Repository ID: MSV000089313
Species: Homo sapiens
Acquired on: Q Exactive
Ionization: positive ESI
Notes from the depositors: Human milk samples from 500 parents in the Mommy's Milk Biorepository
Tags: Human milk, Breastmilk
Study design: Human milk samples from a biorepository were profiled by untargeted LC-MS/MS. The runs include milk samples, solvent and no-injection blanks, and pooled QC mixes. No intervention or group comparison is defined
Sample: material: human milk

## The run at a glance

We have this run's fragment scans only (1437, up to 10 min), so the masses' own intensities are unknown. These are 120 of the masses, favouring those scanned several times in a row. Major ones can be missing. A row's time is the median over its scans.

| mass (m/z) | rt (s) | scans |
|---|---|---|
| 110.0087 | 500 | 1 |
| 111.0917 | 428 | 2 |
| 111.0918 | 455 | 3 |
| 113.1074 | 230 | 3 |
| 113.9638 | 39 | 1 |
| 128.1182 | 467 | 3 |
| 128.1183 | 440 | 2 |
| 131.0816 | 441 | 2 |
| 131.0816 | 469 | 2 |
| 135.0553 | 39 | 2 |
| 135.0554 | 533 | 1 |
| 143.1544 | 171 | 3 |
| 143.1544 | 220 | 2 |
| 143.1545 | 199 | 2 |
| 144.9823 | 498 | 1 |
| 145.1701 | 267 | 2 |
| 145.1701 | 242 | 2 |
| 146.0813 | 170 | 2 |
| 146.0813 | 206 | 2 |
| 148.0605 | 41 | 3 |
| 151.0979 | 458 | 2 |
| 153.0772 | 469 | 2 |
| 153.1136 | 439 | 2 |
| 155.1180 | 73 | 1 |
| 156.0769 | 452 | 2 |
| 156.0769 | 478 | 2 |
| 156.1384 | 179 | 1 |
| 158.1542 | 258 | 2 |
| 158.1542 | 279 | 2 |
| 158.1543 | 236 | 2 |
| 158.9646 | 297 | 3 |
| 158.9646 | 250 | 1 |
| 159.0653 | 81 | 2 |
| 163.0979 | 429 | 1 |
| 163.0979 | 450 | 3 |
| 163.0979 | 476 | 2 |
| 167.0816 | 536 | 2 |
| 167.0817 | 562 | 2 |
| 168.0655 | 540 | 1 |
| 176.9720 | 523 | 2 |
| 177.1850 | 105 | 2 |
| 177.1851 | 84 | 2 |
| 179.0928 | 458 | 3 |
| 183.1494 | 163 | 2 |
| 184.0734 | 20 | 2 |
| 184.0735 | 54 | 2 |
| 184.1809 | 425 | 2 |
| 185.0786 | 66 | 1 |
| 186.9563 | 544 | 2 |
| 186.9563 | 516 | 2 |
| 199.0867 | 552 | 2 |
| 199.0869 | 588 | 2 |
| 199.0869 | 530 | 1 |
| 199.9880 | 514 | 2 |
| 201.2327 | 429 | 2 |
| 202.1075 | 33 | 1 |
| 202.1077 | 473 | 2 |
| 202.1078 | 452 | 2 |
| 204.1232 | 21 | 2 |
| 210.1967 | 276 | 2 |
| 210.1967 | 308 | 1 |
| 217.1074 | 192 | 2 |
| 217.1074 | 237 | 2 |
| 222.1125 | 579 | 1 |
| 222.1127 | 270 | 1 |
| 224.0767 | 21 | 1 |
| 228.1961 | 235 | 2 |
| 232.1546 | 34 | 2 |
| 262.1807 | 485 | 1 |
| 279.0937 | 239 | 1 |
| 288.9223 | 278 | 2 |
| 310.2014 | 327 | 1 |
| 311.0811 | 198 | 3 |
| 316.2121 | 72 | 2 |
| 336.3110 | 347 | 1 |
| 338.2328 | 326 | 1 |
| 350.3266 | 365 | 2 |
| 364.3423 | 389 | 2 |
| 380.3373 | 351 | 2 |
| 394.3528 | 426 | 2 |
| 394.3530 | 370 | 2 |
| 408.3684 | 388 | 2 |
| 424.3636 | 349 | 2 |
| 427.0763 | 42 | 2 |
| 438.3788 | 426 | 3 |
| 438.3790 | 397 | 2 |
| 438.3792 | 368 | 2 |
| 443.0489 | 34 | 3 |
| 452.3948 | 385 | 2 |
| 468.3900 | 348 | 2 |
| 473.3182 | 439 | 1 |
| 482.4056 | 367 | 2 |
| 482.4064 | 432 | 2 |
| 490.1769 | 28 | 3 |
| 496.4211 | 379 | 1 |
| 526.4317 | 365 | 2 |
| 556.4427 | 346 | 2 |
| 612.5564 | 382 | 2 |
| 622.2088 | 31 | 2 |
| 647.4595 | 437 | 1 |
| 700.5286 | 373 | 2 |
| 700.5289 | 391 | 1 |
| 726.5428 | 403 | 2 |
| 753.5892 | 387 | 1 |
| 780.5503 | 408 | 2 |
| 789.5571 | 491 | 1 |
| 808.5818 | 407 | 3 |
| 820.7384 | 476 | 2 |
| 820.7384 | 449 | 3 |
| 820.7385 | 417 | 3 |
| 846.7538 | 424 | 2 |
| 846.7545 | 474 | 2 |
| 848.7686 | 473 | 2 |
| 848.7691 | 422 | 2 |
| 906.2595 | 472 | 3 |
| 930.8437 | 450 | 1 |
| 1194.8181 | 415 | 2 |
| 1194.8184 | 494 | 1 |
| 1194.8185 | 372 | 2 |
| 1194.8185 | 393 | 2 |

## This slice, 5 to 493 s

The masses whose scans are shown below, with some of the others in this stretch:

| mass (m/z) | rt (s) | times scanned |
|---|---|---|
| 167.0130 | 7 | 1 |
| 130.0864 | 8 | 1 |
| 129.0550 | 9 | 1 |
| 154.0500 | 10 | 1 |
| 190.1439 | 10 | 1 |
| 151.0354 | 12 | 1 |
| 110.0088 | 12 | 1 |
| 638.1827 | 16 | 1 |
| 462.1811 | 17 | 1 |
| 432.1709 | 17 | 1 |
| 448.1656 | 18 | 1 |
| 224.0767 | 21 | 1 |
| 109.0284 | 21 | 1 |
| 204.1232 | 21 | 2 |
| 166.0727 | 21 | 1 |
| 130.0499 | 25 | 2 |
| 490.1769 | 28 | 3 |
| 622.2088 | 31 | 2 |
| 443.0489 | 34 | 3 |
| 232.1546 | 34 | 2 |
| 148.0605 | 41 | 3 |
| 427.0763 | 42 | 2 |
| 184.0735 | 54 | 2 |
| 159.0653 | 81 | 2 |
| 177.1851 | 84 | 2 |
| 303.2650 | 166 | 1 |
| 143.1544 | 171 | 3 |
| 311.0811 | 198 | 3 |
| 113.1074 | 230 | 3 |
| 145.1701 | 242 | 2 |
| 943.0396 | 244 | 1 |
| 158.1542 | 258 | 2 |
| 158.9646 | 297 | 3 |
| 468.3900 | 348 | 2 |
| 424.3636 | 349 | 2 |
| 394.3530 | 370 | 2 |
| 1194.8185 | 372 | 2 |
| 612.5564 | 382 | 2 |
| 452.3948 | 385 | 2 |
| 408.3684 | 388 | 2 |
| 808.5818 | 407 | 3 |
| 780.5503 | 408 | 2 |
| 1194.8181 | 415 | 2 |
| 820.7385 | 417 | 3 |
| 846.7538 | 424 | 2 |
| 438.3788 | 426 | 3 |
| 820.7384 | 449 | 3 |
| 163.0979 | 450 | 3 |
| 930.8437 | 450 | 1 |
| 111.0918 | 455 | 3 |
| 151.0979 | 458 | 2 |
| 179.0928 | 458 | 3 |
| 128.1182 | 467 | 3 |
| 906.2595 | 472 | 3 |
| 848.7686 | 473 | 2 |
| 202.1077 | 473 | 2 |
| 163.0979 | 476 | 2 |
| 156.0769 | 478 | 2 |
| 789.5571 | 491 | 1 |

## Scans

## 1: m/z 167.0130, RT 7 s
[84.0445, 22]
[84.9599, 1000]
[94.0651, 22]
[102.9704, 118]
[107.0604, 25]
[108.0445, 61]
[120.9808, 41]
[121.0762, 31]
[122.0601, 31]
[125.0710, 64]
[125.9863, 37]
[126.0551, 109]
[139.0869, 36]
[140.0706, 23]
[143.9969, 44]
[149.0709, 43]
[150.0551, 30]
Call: Probably not a sample metabolite as such: calcium adduct ion, CaC5H7N2O2+.

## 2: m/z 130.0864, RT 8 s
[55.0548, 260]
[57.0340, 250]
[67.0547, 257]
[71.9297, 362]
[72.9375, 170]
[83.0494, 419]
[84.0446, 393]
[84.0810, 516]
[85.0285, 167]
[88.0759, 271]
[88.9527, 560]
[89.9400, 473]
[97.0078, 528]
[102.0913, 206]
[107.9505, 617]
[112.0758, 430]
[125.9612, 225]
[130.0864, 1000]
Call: C6H12NO2+; most likely C6H11NO2 as [M+H]+. No structure assigned.
Assigned peaks: 55.0548 C4H7+ loss of C2H5NO2 | 57.0340 C3H5O+ loss of C3H7NO | 67.0547 C5H7+ loss of CH5NO2 | 83.0494 C5H7O+ loss of CH5NO | 84.0446 C4H6NO+ loss of C2H6O | 84.0810 C5H10N+ loss of CH2O2 | 85.0285 C4H5O2+ loss of C2H7N | 88.0759 C4H10NO+ loss of C2H2O | 102.0913 C5H12NO+ loss of CO | 112.0758 C6H10NO+ loss of H2O | 130.0864 C6H12NO2+ precursor

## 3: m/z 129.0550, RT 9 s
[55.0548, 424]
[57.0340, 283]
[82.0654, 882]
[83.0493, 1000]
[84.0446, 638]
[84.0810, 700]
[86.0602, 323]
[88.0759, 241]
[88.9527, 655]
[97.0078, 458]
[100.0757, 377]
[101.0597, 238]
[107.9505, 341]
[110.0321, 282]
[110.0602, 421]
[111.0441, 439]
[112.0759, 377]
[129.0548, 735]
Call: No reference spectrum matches. Formula: undetermined. Mass differences fit H2O to 111.0441, CO to 101.0597, CH2O2 to 83.0493, C2H2O3 to 55.0548. Fragments with one fitting formula: 111.0441 C6H7O2+, 101.0597 C5H9O2+, 84.0446 C4H6NO+, 83.0493 C5H7O+. Commonly read as 84.0446 (glutamate or glutamine fragment), though other structures fit.

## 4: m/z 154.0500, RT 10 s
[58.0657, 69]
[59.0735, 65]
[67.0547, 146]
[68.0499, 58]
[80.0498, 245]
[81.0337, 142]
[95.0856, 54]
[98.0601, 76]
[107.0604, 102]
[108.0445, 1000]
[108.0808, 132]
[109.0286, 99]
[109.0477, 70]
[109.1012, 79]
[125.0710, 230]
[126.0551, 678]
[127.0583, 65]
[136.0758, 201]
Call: C7H8NO3+; most likely C7H7NO3 as [M+H]+. No structure assigned.
Assigned peaks: 67.0547 C5H7+ loss of C2HNO3 | 68.0499 C4H6N+ loss of C3H2O3 | 80.0498 C5H6N+ loss of C2H2O3 | 81.0337 C5H5O+ loss of C2H3NO2 | 98.0601 C5H8NO+ loss of C2O2 | 108.0445 C6H6NO+ loss of CH2O2 | 109.0286 C6H5O2+ loss of CH3NO | 126.0551 C6H8NO2+ loss of CO

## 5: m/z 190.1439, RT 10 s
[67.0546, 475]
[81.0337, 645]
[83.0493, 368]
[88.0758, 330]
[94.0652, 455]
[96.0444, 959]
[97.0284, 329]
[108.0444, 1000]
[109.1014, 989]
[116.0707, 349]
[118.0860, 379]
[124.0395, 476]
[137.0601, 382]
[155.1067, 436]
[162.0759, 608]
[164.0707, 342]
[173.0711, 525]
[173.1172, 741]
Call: The ion is C9H20NO3+.
Assigned peaks: 67.0546 C5H7+ | 81.0337 C5H5O+ | 83.0493 C5H7O+ | 97.0284 C5H5O2+ | 109.1014 C8H13+ | 155.1067 C9H15O2+ loss of H2O + NH3 | 173.1172 C9H17O3+ loss of NH3

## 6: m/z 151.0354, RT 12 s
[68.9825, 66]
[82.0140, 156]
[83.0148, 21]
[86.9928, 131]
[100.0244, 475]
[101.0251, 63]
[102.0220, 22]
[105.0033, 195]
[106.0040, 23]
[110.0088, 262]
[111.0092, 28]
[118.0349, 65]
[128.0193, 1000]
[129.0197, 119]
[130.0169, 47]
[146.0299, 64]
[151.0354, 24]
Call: Probably not a sample metabolite as such: magnesium adduct ion, MgC5H7N2O2+.

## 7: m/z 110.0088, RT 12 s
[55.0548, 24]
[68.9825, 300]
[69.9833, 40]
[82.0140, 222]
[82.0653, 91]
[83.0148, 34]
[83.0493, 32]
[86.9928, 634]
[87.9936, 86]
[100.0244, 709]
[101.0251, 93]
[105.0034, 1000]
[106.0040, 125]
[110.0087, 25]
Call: Probably not a sample metabolite as such: magnesium adduct ion, MgC3H4NO2+.

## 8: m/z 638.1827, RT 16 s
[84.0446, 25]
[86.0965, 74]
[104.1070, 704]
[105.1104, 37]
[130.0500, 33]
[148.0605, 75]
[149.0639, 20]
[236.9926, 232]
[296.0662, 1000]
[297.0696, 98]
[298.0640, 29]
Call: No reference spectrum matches. Formula: undetermined. Fragments with one fitting formula: 148.0605 C5H10NO4+, 104.1070 C5H14NO+, 86.0965 C5H12N+. Commonly read as 104.1070 (choline), though other structures fit.

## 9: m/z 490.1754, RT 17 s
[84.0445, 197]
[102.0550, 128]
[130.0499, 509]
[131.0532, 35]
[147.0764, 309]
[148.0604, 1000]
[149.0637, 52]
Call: Probably not a sample metabolite as such: magnesium adduct ion, MgC17H30N4O11+.

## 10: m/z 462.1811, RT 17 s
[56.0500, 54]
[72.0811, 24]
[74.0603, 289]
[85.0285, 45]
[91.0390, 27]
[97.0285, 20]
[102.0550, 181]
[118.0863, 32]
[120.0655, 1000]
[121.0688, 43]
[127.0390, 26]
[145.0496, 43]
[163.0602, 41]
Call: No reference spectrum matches. Formula: undetermined. Fragments with one fitting formula: 120.0655 C4H10NO3+, 102.0550 C4H8NO2+, 74.0603 C3H8NO+, 56.0500 C3H6N+.

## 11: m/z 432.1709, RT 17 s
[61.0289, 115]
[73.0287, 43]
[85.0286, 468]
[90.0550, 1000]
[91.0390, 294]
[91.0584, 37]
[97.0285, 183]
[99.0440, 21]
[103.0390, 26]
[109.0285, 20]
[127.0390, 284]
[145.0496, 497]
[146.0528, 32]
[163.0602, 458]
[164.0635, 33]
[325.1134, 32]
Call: Ion formula probably C15H30NO13+.
Assigned peaks: 61.0289 C2H5O2+ | 73.0287 C3H5O2+ | 85.0286 C4H5O2+ | 91.0390 C3H7O3+ | 97.0285 C5H5O2+ | 127.0390 C6H7O3+ | 145.0496 C6H9O4+ | 163.0602 C6H11O5+

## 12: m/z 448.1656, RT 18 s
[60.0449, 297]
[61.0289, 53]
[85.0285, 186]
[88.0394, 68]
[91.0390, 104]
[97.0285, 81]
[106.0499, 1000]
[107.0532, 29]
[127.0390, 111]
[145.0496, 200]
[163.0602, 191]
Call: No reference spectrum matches. Candidate ion formulas, none certain: C15H30NO14+ 0.52. If C15H30NO14+: fragment formulas: 163.0602 C6H11O5+, 145.0496 C6H9O4+, 127.0390 C6H7O3+, 97.0285 C5H5O2+, 91.0390 C3H7O3+, 85.0285 C4H5O2+, 61.0289 C2H5O2+.

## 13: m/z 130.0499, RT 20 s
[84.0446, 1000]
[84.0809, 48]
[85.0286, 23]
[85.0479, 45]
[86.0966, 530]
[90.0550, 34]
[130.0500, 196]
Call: Likely Pyroglutamic acid, O=C1CCC(C(=O)O)N1 (C5H7NO3, [M+H]+).
Assigned peaks: 84.0446 C4H6NO+ loss of CH2O2 | 130.0500 C5H8NO3+ precursor
Ranked candidates for C5H7NO3 [M+H]+: Pyroglutamic acid, O=C1CCC(C(=O)O)N1 0.76 | 4-hydroxy-2,3-dihydro-1H-pyrrole-2-carboxylic acid, O=C(O)C1CC(O)=CN1 0.03 | other 0.21

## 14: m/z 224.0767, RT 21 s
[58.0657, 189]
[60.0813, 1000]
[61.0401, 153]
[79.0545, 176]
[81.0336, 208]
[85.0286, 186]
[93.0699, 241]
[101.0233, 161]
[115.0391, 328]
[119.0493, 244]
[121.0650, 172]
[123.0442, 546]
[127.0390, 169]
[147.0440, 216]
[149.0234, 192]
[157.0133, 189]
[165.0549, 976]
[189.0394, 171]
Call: Ion formula probably C7H14NO7+. A better scan would help confirm this.
Assigned peaks: 58.0657 C3H8N+ loss of C4H6O7 | 60.0813 C3H10N+ loss of C4H4O7 | 79.0545 C6H7+ | 81.0336 C5H5O+ | 85.0286 C4H5O2+ loss of C3H9NO5 | 101.0233 C4H5O3+ loss of C3H9NO4 | 115.0391 C5H7O3+ loss of C2H7NO4 | 127.0390 C6H7O3+ | 157.0133 C6H5O5+ | 189.0394 C7H9O6+ loss of H2O + NH3

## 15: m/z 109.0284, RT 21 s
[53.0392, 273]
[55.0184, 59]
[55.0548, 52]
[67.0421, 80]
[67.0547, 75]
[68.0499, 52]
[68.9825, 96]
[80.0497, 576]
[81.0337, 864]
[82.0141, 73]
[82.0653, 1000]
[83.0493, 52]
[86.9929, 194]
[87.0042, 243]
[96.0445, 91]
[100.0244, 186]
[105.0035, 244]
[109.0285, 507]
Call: The ion is C6H5O2+.

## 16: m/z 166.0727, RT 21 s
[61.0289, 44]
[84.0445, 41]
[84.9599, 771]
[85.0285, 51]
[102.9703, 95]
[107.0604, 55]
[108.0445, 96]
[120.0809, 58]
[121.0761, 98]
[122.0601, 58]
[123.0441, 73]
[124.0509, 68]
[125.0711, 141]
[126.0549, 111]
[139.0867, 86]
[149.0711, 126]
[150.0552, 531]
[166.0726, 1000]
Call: The ion is C6H8N5O+. A better scan would help confirm this. Much of the strong signal is not assigned to this ion.

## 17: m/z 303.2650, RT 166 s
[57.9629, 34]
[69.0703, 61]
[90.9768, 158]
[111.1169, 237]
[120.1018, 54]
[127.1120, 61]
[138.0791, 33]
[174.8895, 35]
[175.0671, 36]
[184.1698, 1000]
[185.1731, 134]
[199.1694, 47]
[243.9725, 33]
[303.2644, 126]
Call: C16H35N2O3+; most likely C16H35N2O3 as [M]+. No structure assigned.
Assigned peaks: 69.0703 C5H9+ | 111.1169 C8H15+ loss of C8H20N2O3 | 120.1018 C5H14NO2+ loss of C11H21NO | 127.1120 C8H15O+ loss of C8H20N2O2 | 184.1698 C11H22NO+ loss of C5H13NO2 | 199.1694 C12H23O2+ loss of C4H12N2O | 303.2644 C16H35N2O3+ precursor
Ranked candidates for C16H35N2O3 [M]+: CCCCCCCC(=O)NCCC[N+](C)(C)CC(O)CO 0.51 | other 0.49

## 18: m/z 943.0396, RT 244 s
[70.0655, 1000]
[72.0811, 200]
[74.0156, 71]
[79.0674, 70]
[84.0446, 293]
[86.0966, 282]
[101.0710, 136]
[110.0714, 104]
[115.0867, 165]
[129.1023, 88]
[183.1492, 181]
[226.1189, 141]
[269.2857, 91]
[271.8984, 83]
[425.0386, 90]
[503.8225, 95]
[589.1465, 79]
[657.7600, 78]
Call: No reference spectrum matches. Formula: undetermined. Fragments with one fitting formula: 129.1023 C6H13N2O+, 115.0867 C5H11N2O+, 110.0714 C5H8N3+, 101.0710 C4H9N2O+, 86.0966 C5H12N+, 84.0446 C4H6NO+, 72.0811 C4H10N+, 70.0655 C4H8N+. Commonly read as 86.0966 (leucine or isoleucine immonium), 84.0446 (glutamate or glutamine fragment), 70.0655 (proline immonium), though other structures fit.

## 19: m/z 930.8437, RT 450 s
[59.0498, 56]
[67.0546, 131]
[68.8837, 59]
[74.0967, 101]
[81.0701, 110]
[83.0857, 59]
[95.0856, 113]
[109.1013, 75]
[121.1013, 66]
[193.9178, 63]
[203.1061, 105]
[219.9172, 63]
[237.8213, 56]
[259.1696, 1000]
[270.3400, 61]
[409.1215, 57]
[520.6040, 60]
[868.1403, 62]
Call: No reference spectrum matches. Formula: undetermined. Fragments with one fitting formula: 121.1013 C9H13+, 109.1013 C8H13+, 95.0856 C7H11+, 83.0857 C6H11+, 81.0701 C6H9+, 74.0967 C4H12N+, 67.0546 C5H7+.

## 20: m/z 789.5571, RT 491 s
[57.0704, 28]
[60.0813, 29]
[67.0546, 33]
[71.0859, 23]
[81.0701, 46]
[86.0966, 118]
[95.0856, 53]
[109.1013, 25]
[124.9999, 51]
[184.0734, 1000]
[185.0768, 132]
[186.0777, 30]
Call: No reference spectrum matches. Formula: undetermined. Fragments with one fitting formula: 95.0856 C7H11+, 86.0966 C5H12N+.

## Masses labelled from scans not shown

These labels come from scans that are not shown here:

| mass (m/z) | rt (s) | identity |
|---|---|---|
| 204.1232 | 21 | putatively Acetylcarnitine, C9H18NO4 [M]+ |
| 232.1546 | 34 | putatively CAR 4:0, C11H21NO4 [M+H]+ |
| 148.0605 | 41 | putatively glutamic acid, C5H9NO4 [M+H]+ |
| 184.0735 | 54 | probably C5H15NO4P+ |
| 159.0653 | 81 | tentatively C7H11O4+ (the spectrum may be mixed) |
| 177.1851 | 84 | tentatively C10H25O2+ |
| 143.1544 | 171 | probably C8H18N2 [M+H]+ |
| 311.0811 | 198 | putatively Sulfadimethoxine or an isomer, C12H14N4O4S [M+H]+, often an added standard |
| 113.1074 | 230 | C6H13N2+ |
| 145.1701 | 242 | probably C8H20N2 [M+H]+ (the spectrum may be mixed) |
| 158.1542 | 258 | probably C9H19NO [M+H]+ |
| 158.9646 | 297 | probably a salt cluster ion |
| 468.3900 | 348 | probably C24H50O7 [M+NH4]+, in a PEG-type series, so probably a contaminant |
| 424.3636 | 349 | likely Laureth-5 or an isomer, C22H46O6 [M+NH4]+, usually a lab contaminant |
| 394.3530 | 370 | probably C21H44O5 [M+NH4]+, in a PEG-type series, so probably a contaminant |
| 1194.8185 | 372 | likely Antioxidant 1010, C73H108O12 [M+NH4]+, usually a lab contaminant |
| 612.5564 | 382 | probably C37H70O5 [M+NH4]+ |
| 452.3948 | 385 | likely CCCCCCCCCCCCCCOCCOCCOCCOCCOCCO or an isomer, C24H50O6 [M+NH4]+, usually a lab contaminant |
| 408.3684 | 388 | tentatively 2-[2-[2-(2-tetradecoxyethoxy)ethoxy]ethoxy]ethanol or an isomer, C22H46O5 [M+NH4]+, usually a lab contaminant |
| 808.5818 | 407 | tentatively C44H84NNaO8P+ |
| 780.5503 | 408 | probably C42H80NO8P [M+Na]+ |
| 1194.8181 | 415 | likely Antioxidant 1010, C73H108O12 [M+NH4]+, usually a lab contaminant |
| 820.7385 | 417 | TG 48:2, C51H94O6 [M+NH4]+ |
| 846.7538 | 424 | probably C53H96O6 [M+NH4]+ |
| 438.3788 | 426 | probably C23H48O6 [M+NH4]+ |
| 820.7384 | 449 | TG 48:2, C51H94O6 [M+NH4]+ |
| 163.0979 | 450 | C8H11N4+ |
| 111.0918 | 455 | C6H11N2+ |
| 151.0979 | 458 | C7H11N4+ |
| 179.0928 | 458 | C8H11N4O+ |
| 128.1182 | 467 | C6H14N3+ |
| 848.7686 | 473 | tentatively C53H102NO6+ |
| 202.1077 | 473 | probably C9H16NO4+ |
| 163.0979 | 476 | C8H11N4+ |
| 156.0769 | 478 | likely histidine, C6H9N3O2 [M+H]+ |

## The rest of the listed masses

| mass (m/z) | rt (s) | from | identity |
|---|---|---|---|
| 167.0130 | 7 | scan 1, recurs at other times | probably a calcium adduct ion (perhaps background, or a peak's tail) |
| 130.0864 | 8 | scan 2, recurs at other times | probably C6H11NO2 [M+H]+ (perhaps background, or a peak's tail) |
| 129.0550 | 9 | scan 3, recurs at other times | not assigned (perhaps background, or a peak's tail) |
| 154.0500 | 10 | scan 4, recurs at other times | probably C7H7NO3 [M+H]+ (perhaps background, or a peak's tail) |
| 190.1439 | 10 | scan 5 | C9H20NO3+ |
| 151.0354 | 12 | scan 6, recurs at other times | probably a magnesium adduct ion (perhaps background, or a peak's tail) |
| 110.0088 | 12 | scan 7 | probably a magnesium adduct ion |
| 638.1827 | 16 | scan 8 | not assigned |
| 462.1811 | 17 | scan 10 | not assigned |
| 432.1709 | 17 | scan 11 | tentatively C15H30NO13+ |
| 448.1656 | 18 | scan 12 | not assigned |
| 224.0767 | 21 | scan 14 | tentatively C7H14NO7+ |
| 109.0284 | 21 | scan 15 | probably C6H5O2+ |
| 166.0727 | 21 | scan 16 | probably C6H8N5O+ (the spectrum may be mixed) |
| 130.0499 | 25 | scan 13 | likely Pyroglutamic acid, C5H7NO3 [M+H]+ |
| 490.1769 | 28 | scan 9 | probably a magnesium adduct ion |
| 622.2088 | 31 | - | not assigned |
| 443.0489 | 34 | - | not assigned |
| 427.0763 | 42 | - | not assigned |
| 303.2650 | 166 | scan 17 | probably C16H35N2O3 [M]+ |
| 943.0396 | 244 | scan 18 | not assigned |
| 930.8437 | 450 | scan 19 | not assigned |
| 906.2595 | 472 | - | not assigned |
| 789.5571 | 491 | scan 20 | not assigned |